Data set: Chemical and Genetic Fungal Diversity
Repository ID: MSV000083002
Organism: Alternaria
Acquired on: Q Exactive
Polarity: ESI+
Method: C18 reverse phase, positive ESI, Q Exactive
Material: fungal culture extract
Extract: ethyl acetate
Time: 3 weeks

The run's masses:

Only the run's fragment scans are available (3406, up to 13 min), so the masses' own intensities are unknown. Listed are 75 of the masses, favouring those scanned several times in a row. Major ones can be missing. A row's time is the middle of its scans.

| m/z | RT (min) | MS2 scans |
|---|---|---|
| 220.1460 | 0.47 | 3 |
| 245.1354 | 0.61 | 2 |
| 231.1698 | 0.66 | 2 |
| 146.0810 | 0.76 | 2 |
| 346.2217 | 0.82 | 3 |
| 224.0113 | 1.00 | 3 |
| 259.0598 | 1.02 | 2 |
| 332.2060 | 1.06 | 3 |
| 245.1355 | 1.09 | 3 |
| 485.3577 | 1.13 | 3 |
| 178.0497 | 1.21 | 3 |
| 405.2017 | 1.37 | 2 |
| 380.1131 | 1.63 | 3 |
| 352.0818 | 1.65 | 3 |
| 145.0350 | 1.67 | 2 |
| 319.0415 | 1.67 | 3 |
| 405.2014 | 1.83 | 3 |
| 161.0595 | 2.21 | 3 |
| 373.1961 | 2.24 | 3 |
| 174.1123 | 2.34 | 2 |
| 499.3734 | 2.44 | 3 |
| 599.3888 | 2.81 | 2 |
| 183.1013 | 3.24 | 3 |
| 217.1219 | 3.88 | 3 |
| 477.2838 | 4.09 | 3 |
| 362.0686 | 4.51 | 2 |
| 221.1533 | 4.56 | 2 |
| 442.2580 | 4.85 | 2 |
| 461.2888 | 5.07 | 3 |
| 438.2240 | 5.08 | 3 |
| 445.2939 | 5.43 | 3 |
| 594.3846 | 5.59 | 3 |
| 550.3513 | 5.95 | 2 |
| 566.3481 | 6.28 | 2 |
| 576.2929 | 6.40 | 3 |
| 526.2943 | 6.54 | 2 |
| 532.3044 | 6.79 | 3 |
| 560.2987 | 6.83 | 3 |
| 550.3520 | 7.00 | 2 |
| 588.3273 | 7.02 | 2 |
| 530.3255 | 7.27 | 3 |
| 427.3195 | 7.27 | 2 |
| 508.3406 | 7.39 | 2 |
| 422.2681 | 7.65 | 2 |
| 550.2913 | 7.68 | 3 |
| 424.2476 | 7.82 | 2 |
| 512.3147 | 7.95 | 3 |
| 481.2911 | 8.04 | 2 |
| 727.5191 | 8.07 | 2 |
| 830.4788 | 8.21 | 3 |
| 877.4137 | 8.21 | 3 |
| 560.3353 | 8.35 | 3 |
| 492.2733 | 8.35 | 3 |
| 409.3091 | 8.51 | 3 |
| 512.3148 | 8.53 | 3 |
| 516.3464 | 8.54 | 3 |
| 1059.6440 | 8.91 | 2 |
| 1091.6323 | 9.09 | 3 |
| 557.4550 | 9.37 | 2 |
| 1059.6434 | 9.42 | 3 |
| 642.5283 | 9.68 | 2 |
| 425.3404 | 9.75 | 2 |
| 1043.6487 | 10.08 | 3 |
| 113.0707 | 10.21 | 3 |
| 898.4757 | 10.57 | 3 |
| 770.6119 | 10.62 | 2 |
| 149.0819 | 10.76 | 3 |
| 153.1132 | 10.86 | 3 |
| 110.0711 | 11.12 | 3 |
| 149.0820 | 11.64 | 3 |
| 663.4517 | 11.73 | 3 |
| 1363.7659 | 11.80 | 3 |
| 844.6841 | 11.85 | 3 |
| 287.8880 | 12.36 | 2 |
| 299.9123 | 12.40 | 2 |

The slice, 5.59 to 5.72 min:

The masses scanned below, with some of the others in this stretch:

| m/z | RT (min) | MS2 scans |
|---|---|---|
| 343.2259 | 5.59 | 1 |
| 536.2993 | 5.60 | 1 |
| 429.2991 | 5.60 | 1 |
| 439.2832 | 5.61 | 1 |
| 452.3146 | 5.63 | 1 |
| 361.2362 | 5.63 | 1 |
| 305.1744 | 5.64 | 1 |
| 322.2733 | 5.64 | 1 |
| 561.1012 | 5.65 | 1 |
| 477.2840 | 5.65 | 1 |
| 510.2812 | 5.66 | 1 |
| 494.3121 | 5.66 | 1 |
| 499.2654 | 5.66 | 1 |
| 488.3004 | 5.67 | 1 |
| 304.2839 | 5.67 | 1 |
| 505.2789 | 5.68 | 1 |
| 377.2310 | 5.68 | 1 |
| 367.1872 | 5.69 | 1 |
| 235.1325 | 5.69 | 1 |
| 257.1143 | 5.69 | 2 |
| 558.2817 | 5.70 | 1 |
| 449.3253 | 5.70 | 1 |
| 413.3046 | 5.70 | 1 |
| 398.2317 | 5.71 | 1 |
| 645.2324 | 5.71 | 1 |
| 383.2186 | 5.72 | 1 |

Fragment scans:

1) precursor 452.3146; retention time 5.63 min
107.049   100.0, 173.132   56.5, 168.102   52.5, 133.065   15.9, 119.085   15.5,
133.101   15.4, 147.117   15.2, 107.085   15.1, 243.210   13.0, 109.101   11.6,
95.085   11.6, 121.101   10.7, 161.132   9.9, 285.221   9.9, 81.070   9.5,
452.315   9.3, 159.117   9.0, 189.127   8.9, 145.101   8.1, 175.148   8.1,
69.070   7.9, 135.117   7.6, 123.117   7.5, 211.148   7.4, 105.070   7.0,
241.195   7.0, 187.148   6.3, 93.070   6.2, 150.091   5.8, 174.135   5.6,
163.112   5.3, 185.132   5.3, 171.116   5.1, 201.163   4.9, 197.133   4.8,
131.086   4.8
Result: Ion C29H42NO3+, likely [M+H]+ of C29H41NO3; structure open. (p = 0.92).
Possible structures for C29H41NO3 [M+H]+ (probability): CCC=CCC=CCC=CCC=CCC=CCCCC(=O)NC(CO)Cc1ccc(O)cc1 (in silico) 0.11; none of these 0.89
Peak assignments: 69.070 C5H9+; 81.070 C6H9+; 93.070 C7H9+; 95.085 C7H11+; 105.070 C8H9+; 107.049 C7H7O+; 107.085 C8H11+; 109.101 C8H13+; 119.085 C9H11+; 123.117 C9H15+; 131.086 C10H11+; 133.065 C9H9O+; 133.101 C10H13+; 135.117 C10H15+; 145.101 C11H13+; 147.117 C11H15+; 150.091 C9H12NO+; 159.117 C12H15+; 161.132 C12H17+; 163.112 C11H15O+; 168.102 C9H14NO2+; 171.116 C13H15+; 173.132 C13H17+; 175.148 C13H19+; 185.132 C14H17+; 187.148 C14H19+; 189.127 C13H17O+; 197.133 C15H17+; 201.163 C15H21+; 211.148 C16H19+; 241.195 C18H25+; 243.210 C18H27+; 285.221 C20H29O+; 452.315 C29H42NO3+ precursor

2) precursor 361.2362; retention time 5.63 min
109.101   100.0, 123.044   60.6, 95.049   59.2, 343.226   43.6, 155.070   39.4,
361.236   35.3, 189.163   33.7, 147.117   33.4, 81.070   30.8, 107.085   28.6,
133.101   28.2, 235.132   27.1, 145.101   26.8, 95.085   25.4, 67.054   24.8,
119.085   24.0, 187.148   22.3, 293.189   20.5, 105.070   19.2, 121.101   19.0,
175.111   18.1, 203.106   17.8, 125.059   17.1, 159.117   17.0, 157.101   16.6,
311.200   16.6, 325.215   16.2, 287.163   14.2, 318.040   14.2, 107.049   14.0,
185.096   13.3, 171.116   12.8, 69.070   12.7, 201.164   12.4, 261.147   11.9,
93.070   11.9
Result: Composition C22H33O4+; not identified further. (p = 1.00). Likely class: Prenol lipids.
Peak assignments: 67.054 C5H7+; 69.070 C5H9+; 81.070 C6H9+; 93.070 C7H9+; 95.049 C6H7O+; 95.085 C7H11+; 105.070 C8H9+; 107.049 C7H7O+; 107.085 C8H11+; 109.101 C8H13+; 119.085 C9H11+; 123.044 C7H7O2+; 125.059 C7H9O2+; 133.101 C10H13+; 145.101 C11H13+; 147.117 C11H15+; 155.070 C8H11O3+; 157.101 C12H13+; 159.117 C12H15+; 171.116 C13H15+; 175.111 C12H15O+; 185.096 C13H13O+; 187.148 C14H19+; 189.163 C14H21+; 201.164 C15H21+; 203.106 C13H15O2+; 235.132 C14H19O3+; 261.147 C16H21O3+; 287.163 C18H23O3+ (loss of C4H10O); 293.189 C21H25O+; 311.200 C21H27O2+; 325.215 C22H29O2+ (loss of 2 H2O); 343.226 C22H31O3+ (loss of H2O); 361.236 C22H33O4+ precursor

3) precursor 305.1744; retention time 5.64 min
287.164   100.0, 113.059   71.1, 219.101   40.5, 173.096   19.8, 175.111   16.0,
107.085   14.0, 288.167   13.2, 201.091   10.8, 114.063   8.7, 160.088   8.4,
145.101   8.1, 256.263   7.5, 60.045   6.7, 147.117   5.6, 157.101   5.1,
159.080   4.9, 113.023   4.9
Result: Composition C18H25O4+; not identified further. (p = 0.99).
Peak assignments: 107.085 C8H11+; 113.023 C5H5O3+; 113.059 C6H9O2+; 145.101 C11H13+; 147.117 C11H15+; 157.101 C12H13+; 159.080 C11H11O+; 173.096 C12H13O+; 175.111 C12H15O+; 201.091 C13H13O2+; 219.101 C13H15O3+ (loss of C5H10O); 287.164 C18H23O3+ (loss of H2O)

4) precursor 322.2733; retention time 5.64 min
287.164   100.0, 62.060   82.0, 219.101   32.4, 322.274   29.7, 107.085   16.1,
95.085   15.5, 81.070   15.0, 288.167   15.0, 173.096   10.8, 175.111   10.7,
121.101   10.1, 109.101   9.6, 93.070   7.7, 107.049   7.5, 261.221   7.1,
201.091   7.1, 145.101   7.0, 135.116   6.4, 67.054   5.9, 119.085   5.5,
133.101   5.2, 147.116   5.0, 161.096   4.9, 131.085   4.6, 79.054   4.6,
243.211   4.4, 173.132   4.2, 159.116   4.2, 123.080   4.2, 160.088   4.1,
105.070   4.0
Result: [M+H]+ of NAE 18:3, C20H35NO2 (rule-based lipid annotation).
Peak assignments: 62.060 C2H8NO+; 67.054 C5H7+; 79.054 C6H7+; 81.070 C6H9+; 93.070 C7H9+; 95.085 C7H11+; 105.070 C8H9+; 107.049 C7H7O+; 107.085 C8H11+; 109.101 C8H13+; 119.085 C9H11+; 123.080 C8H11O+; 131.085 C10H11+; 133.101 C10H13+; 135.116 C10H15+; 145.101 C11H13+; 147.116 C11H15+; 159.116 C12H15+; 161.096 C11H13O+; 173.096 C12H13O+; 173.132 C13H17+; 175.111 C12H15O+; 243.211 C18H27+; 261.221 C18H29O+ (loss of C2H7NO); 322.274 C20H36NO2+ precursor

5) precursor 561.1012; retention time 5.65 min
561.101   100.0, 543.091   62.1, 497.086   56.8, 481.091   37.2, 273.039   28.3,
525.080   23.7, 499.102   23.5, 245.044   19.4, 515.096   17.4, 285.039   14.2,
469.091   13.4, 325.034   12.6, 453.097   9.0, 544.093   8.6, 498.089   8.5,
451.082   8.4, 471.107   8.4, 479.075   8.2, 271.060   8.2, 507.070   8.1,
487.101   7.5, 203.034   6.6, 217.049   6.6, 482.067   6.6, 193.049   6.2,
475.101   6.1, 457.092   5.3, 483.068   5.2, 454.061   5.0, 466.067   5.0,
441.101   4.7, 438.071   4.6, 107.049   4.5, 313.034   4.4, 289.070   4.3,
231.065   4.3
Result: Ion C29H21O12+, likely [M+H]+ of C29H20O12; structure open. (p = 0.98).
Possible structures for C29H20O12 [M+H]+ (probability): Alternarlactone B, COc1cc(O)c2c(c1)C1=CC(=O)C3(O)Oc4c(O)cc5oc(=O)c6c(O)cc(OC)cc6c5c4C3C1(C)OC2=O 0.13; Verrulactone E, COc1cc(O)c2c(c1)C1=CC(=O)C3(O)c4c(OC)cc(O)c5c(=O)oc6cc(O)c(O)c(c6c45)C3C1(C)OC2=O 0.10; none of these 0.77
Peak assignments: 107.049 C7H7O+; 193.049 C10H9O4+; 203.034 C11H7O4+; 217.049 C12H9O4+; 231.065 C13H11O4+; 245.044 C13H9O5+; 271.060 C15H11O5+; 273.039 C14H9O6+; 285.039 C15H9O6+; 289.070 C15H13O6+; 313.034 C16H9O7+; 325.034 C17H9O7+; 451.082 C27H15O7+; 453.097 C27H17O7+; 457.092 C26H17O8+; 469.091 C27H17O8+ (loss of C2H4O4); 471.107 C27H19O8+ (loss of C2H2O4); 475.101 C26H19O9+ (loss of C3H2O3); 479.075 C28H15O8+; 481.091 C28H17O8+ (loss of CH4O4); 487.101 C27H19O9+ (loss of C2H2O3); 497.086 C28H17O9+ (loss of CH2O2 + H2O); 499.102 C28H19O9+ (loss of CH2O3); 507.070 C29H15O9+ (loss of 3 H2O); 515.096 C28H19O10+ (loss of CH2O2); 525.080 C29H17O10+ (loss of 2 H2O); 543.091 C29H19O11+ (loss of H2O); 561.101 C29H21O12+ precursor

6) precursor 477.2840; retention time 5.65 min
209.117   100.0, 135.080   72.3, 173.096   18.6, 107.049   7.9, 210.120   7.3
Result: Likely CCCCOCCOCC(O)COc1ccc(C(C)(C)c2ccc(OCC(O)CO)cc2)cc1 (C27H40O7, [M+H]+). (p = 0.74). Likely class: Benzene and substituted derivatives.
Possible structures for C27H40O7 [M+H]+ (probability): CCCCOCCOCC(O)COc1ccc(C(C)(C)c2ccc(OCC(O)CO)cc2)cc1 0.74; none of these 0.26
Peak assignments: 107.049 C7H7O+; 135.080 C9H11O+; 173.096 C12H13O+; 209.117 C12H17O3+

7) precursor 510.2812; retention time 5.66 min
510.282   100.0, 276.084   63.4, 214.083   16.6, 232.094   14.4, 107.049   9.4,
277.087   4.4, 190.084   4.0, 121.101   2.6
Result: Tentative composition C28H41NNaO6+. This ion alone may not settle the call. (p = 0.69).
Peak assignments: 107.049 C7H7O+; 190.084 C9H13NNaO2+; 214.083 C11H13NNaO2+; 232.094 C11H15NNaO3+; 276.084 C12H15NNaO5+; 510.282 C28H41NNaO6+ precursor

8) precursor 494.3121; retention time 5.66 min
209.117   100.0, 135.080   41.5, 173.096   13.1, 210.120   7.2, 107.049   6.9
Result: Comes out with scan 6, and the two masses fit one molecule, C27H40O7, as [M+H]+ there and [M+NH4]+ here. Likely CCCCOCCOCC(O)COc1ccc(C(C)(C)c2ccc(OCC(O)CO)cc2)cc1 (C27H40O7, [M+NH4]+). (p = 0.78).
Possible structures for C27H40O7 [M+NH4]+ (probability): CCCCOCCOCC(O)COc1ccc(C(C)(C)c2ccc(OCC(O)CO)cc2)cc1 0.78; none of these 0.22
Peak assignments: 107.049 C7H7O+; 135.080 C9H11O+; 173.096 C12H13O+; 209.117 C12H17O3+

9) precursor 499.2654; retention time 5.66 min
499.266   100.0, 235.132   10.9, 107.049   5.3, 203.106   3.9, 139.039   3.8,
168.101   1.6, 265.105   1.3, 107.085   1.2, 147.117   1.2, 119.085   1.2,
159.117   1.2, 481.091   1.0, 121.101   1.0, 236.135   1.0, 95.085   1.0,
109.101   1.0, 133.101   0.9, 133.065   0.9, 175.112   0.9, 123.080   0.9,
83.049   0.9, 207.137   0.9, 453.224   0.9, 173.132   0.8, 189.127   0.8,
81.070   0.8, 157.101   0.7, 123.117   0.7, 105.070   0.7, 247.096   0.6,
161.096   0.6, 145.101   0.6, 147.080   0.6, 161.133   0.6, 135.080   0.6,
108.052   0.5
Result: Elutes with scan 6, and the two masses fit one molecule, C27H40O7, as [M+H]+ there and [M+Na]+ here. So this ion is probably C27H40NaO7+.
Peak assignments: 81.070 C6H9+; 83.049 C5H7O+; 95.085 C7H11+; 105.070 C8H9+; 107.049 C7H7O+; 107.085 C8H11+; 109.101 C8H13+; 119.085 C9H11+; 123.080 C8H11O+; 123.117 C9H15+; 133.065 C9H9O+; 133.101 C10H13+; 135.080 C9H11O+; 139.039 C7H7O3+; 145.101 C11H13+; 147.080 C10H11O+; 147.117 C11H15+; 157.101 C12H13+; 159.117 C12H15+; 161.096 C11H13O+; 161.133 C12H17+; 173.132 C13H17+; 175.112 C12H15O+; 189.127 C13H17O+; 203.106 C13H15O2+; 207.137 C13H19O2+; 235.132 C14H19O3+; 247.096 C14H15O4+; 453.224 C25H34NaO6+ (loss of C2H6O); 499.266 C27H40NaO7+ precursor

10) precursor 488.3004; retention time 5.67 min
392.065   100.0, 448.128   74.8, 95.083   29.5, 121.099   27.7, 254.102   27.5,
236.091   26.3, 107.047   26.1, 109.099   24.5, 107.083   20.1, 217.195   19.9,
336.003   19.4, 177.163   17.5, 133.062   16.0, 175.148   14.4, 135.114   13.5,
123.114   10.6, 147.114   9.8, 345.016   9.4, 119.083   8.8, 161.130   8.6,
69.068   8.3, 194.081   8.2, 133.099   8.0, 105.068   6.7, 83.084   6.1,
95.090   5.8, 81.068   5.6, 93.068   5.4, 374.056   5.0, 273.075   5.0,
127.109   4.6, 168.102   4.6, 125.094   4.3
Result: Composition C28H42NO6+; not identified further. This scan alone may not settle the call. Some main peaks are unassigned, so the spectrum may be mixed.

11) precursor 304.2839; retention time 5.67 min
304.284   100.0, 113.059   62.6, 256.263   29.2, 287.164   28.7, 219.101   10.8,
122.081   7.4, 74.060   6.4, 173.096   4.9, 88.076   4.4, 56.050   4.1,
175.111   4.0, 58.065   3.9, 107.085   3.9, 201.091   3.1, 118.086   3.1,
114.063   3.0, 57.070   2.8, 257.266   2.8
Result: [M+H]+ of C17H37NO3; a weak lead is N,N-bis(2-hydroxyethyl)tridecan-1-amine oxide, CCCCCCCCCCCCC[N+]([O-])(CCO)CCO or something close to it. (p = 0.56). Likely class: Organonitrogen compounds.
Peak assignments: 56.050 C3H6N+; 57.070 C4H9+; 58.065 C3H8N+; 74.060 C3H8NO+; 88.076 C4H10NO+; 107.085 C8H11+; 113.059 C6H9O2+; 118.086 C5H12NO2+; 122.081 C4H12NO3+; 256.263 C16H34NO+ (loss of CH4O2); 304.284 C17H38NO3+ precursor

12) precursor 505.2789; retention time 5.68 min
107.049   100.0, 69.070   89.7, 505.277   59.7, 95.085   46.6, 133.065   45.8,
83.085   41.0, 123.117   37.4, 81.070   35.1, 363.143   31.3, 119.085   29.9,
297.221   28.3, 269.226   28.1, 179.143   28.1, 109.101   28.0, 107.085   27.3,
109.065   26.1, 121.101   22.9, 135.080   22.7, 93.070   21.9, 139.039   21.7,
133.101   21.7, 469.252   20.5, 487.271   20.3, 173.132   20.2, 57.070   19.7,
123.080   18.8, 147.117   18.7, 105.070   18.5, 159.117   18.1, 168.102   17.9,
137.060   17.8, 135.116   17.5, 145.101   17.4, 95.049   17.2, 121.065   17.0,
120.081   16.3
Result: Ion C28H41O8+; neutral C28H40O8, RDBE 9; structure open.
Peak assignments: 57.070 C4H9+; 69.070 C5H9+; 81.070 C6H9+; 83.085 C6H11+; 93.070 C7H9+; 95.049 C6H7O+; 95.085 C7H11+; 105.070 C8H9+; 107.049 C7H7O+; 107.085 C8H11+; 109.065 C7H9O+; 109.101 C8H13+; 119.085 C9H11+; 121.065 C8H9O+; 123.080 C8H11O+; 123.117 C9H15+; 133.065 C9H9O+; 133.101 C10H13+; 135.080 C9H11O+; 135.116 C10H15+; 137.060 C8H9O2+; 139.039 C7H7O3+; 145.101 C11H13+; 147.117 C11H15+; 159.117 C12H15+; 173.132 C13H17+; 179.143 C12H19O+; 269.226 C20H29+; 297.221 C21H29O+; 363.143 C19H23O7+; 505.277 C28H41O8+ precursor

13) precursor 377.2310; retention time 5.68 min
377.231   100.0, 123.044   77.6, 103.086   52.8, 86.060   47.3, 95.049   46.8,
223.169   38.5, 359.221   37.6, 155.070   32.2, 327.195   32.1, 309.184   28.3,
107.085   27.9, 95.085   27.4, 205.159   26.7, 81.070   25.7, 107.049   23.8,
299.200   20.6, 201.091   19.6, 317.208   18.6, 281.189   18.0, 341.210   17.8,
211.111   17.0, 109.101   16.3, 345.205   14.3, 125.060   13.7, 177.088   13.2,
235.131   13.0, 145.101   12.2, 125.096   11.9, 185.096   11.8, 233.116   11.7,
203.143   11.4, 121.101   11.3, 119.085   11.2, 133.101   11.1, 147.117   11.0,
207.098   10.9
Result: Ion C22H33O5+, likely [M+H]+ of C22H32O5; structure open. (p = 0.83). Likely class: Prenol lipids.
Peak assignments: 81.070 C6H9+; 95.049 C6H7O+; 95.085 C7H11+; 107.049 C7H7O+; 107.085 C8H11+; 109.101 C8H13+; 119.085 C9H11+; 123.044 C7H7O2+; 125.060 C7H9O2+; 125.096 C8H13O+; 133.101 C10H13+; 145.101 C11H13+; 147.117 C11H15+; 155.070 C8H11O3+; 185.096 C13H13O+; 201.091 C13H13O2+; 203.143 C14H19O+; 205.159 C14H21O+; 223.169 C14H23O2+; 281.189 C20H25O+; 299.200 C20H27O2+ (loss of C2H6O3); 309.184 C21H25O2+; 327.195 C21H27O3+; 341.210 C22H29O3+ (loss of 2 H2O); 345.205 C21H29O4+ (loss of CH4O); 359.221 C22H31O4+ (loss of H2O); 377.231 C22H33O5+ precursor

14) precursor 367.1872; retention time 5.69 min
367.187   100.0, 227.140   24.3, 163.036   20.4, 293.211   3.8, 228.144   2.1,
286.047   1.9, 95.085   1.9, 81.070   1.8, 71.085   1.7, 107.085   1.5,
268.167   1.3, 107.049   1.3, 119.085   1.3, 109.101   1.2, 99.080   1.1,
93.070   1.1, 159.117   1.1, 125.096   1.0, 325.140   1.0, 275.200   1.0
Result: Ion C21H28NaO4+, likely [M+Na]+ of C21H28O4; structure open. (p = 0.95).
Peak assignments: 71.085 C5H11+; 81.070 C6H9+; 93.070 C7H9+; 95.085 C7H11+; 99.080 C6H11O+; 107.049 C7H7O+; 107.085 C8H11+; 109.101 C8H13+; 119.085 C9H11+; 125.096 C8H13O+; 159.117 C12H15+; 163.036 C7H8NaO3+; 227.140 C14H20NaO+; 275.200 C18H27O2+ (loss of C3HNaO2); 325.140 C18H22NaO4+ (loss of C3H6); 367.187 C21H28NaO4+ precursor

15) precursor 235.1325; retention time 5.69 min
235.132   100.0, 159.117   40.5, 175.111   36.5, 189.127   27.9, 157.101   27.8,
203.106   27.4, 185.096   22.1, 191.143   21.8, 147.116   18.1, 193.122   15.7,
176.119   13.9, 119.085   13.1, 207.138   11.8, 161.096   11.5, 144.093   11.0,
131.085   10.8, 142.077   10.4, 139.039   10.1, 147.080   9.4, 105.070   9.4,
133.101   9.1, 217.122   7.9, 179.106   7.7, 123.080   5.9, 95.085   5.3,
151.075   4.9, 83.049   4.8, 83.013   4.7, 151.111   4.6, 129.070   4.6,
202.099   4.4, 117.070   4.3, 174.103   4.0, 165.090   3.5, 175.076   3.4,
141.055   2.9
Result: Composition C14H19O3+; not identified further. (p = 1.00). Likely class: Pyrans.
Peak assignments: 83.013 C4H3O2+; 83.049 C5H7O+; 95.085 C7H11+; 105.070 C8H9+; 117.070 C9H9+; 119.085 C9H11+; 123.080 C8H11O+; 129.070 C10H9+; 131.085 C10H11+; 133.101 C10H13+; 139.039 C7H7O3+ (loss of C7H12); 141.055 C7H9O3+ (loss of C7H10); 142.077 C11H10+•; 144.093 C11H12+•; 147.080 C10H11O+ (loss of C4H8O2); 147.116 C11H15+ (loss of C3H4O3); 151.075 C9H11O2+ (loss of C5H8O); 151.111 C10H15O+ (loss of C4H4O2); 157.101 C12H13+ (loss of C2H6O3); 159.117 C12H15+ (loss of C2H4O3); 161.096 C11H13O+ (loss of C3H6O2); 165.090 C10H13O2+ (loss of C4H6O); 175.076 C11H11O2+ (loss of C3H8O); 175.111 C12H15O+ (loss of C2H4O2); 176.119 C12H16O+•; 179.106 C11H15O2+ (loss of C3H4O); 185.096 C13H13O+; 189.127 C13H17O+ (loss of CH2O2); 191.143 C13H19O+ (loss of CO2); 193.122 C12H17O2+ (loss of C2H2O); 202.099 C13H14O2+•; 203.106 C13H15O2+ (loss of CH4O); 207.138 C13H19O2+ (loss of CO); 217.122 C14H17O2+ (loss of H2O); 235.132 C14H19O3+ precursor

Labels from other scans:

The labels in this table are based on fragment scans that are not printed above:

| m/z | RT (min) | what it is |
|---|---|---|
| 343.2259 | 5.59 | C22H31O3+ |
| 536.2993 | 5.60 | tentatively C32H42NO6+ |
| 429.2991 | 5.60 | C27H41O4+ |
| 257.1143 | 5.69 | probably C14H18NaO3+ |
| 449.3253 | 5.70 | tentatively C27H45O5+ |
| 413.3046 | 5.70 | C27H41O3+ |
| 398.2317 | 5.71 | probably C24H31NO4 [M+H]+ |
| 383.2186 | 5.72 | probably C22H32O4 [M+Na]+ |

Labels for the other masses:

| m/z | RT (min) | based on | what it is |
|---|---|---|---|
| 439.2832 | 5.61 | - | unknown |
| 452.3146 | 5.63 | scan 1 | probably C29H41NO3 [M+H]+ |
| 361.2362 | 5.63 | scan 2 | C22H33O4+ |
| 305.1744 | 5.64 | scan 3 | C18H25O4+ |
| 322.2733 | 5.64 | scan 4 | NAE 18:3, C20H35NO2 [M+H]+ |
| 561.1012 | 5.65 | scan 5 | probably C29H20O12 [M+H]+ |
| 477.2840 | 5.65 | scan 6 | likely CCCCOCCOCC(O)COc1ccc(C(C)(C)c2ccc(OCC(O)CO)cc2)cc1, C27H40O7 [M+H]+, usually a lab contaminant |
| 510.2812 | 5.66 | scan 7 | tentatively C28H41NNaO6+ |
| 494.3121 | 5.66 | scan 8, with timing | probably [M+NH4]+ of the molecule that gives 477.2840 (C27H40O7), usually a lab contaminant |
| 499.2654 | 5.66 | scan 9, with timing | probably [M+Na]+ of the molecule that gives 477.2840 (C27H40O7), usually a lab contaminant |
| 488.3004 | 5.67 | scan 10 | probably C28H42NO6+ (the spectrum may be mixed) |
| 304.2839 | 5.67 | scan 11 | tentatively N,N-bis(2-hydroxyethyl)tridecan-1-amine oxide or an isomer, C17H37NO3 [M+H]+, usually a lab contaminant |
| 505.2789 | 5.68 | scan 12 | C28H41O8+ |
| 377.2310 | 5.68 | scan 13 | probably C22H32O5 [M+H]+ |
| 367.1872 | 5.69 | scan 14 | probably C21H28O4 [M+Na]+ |
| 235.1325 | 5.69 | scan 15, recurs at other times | C14H19O3+ (perhaps background, or a peak's tail) |
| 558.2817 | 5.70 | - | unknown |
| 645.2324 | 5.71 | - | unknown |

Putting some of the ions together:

- At 5.65 min, 3 masses probably come from one molecule, likely CCCCOCCOCC(O)COc1ccc(C(C)(C)c2ccc(OCC(O)CO)cc2)cc1 (C27H40O7), usually a lab contaminant: 477.2840 [M+H]+, 499.2654 [M+Na]+ and 494.3121 [M+NH4]+.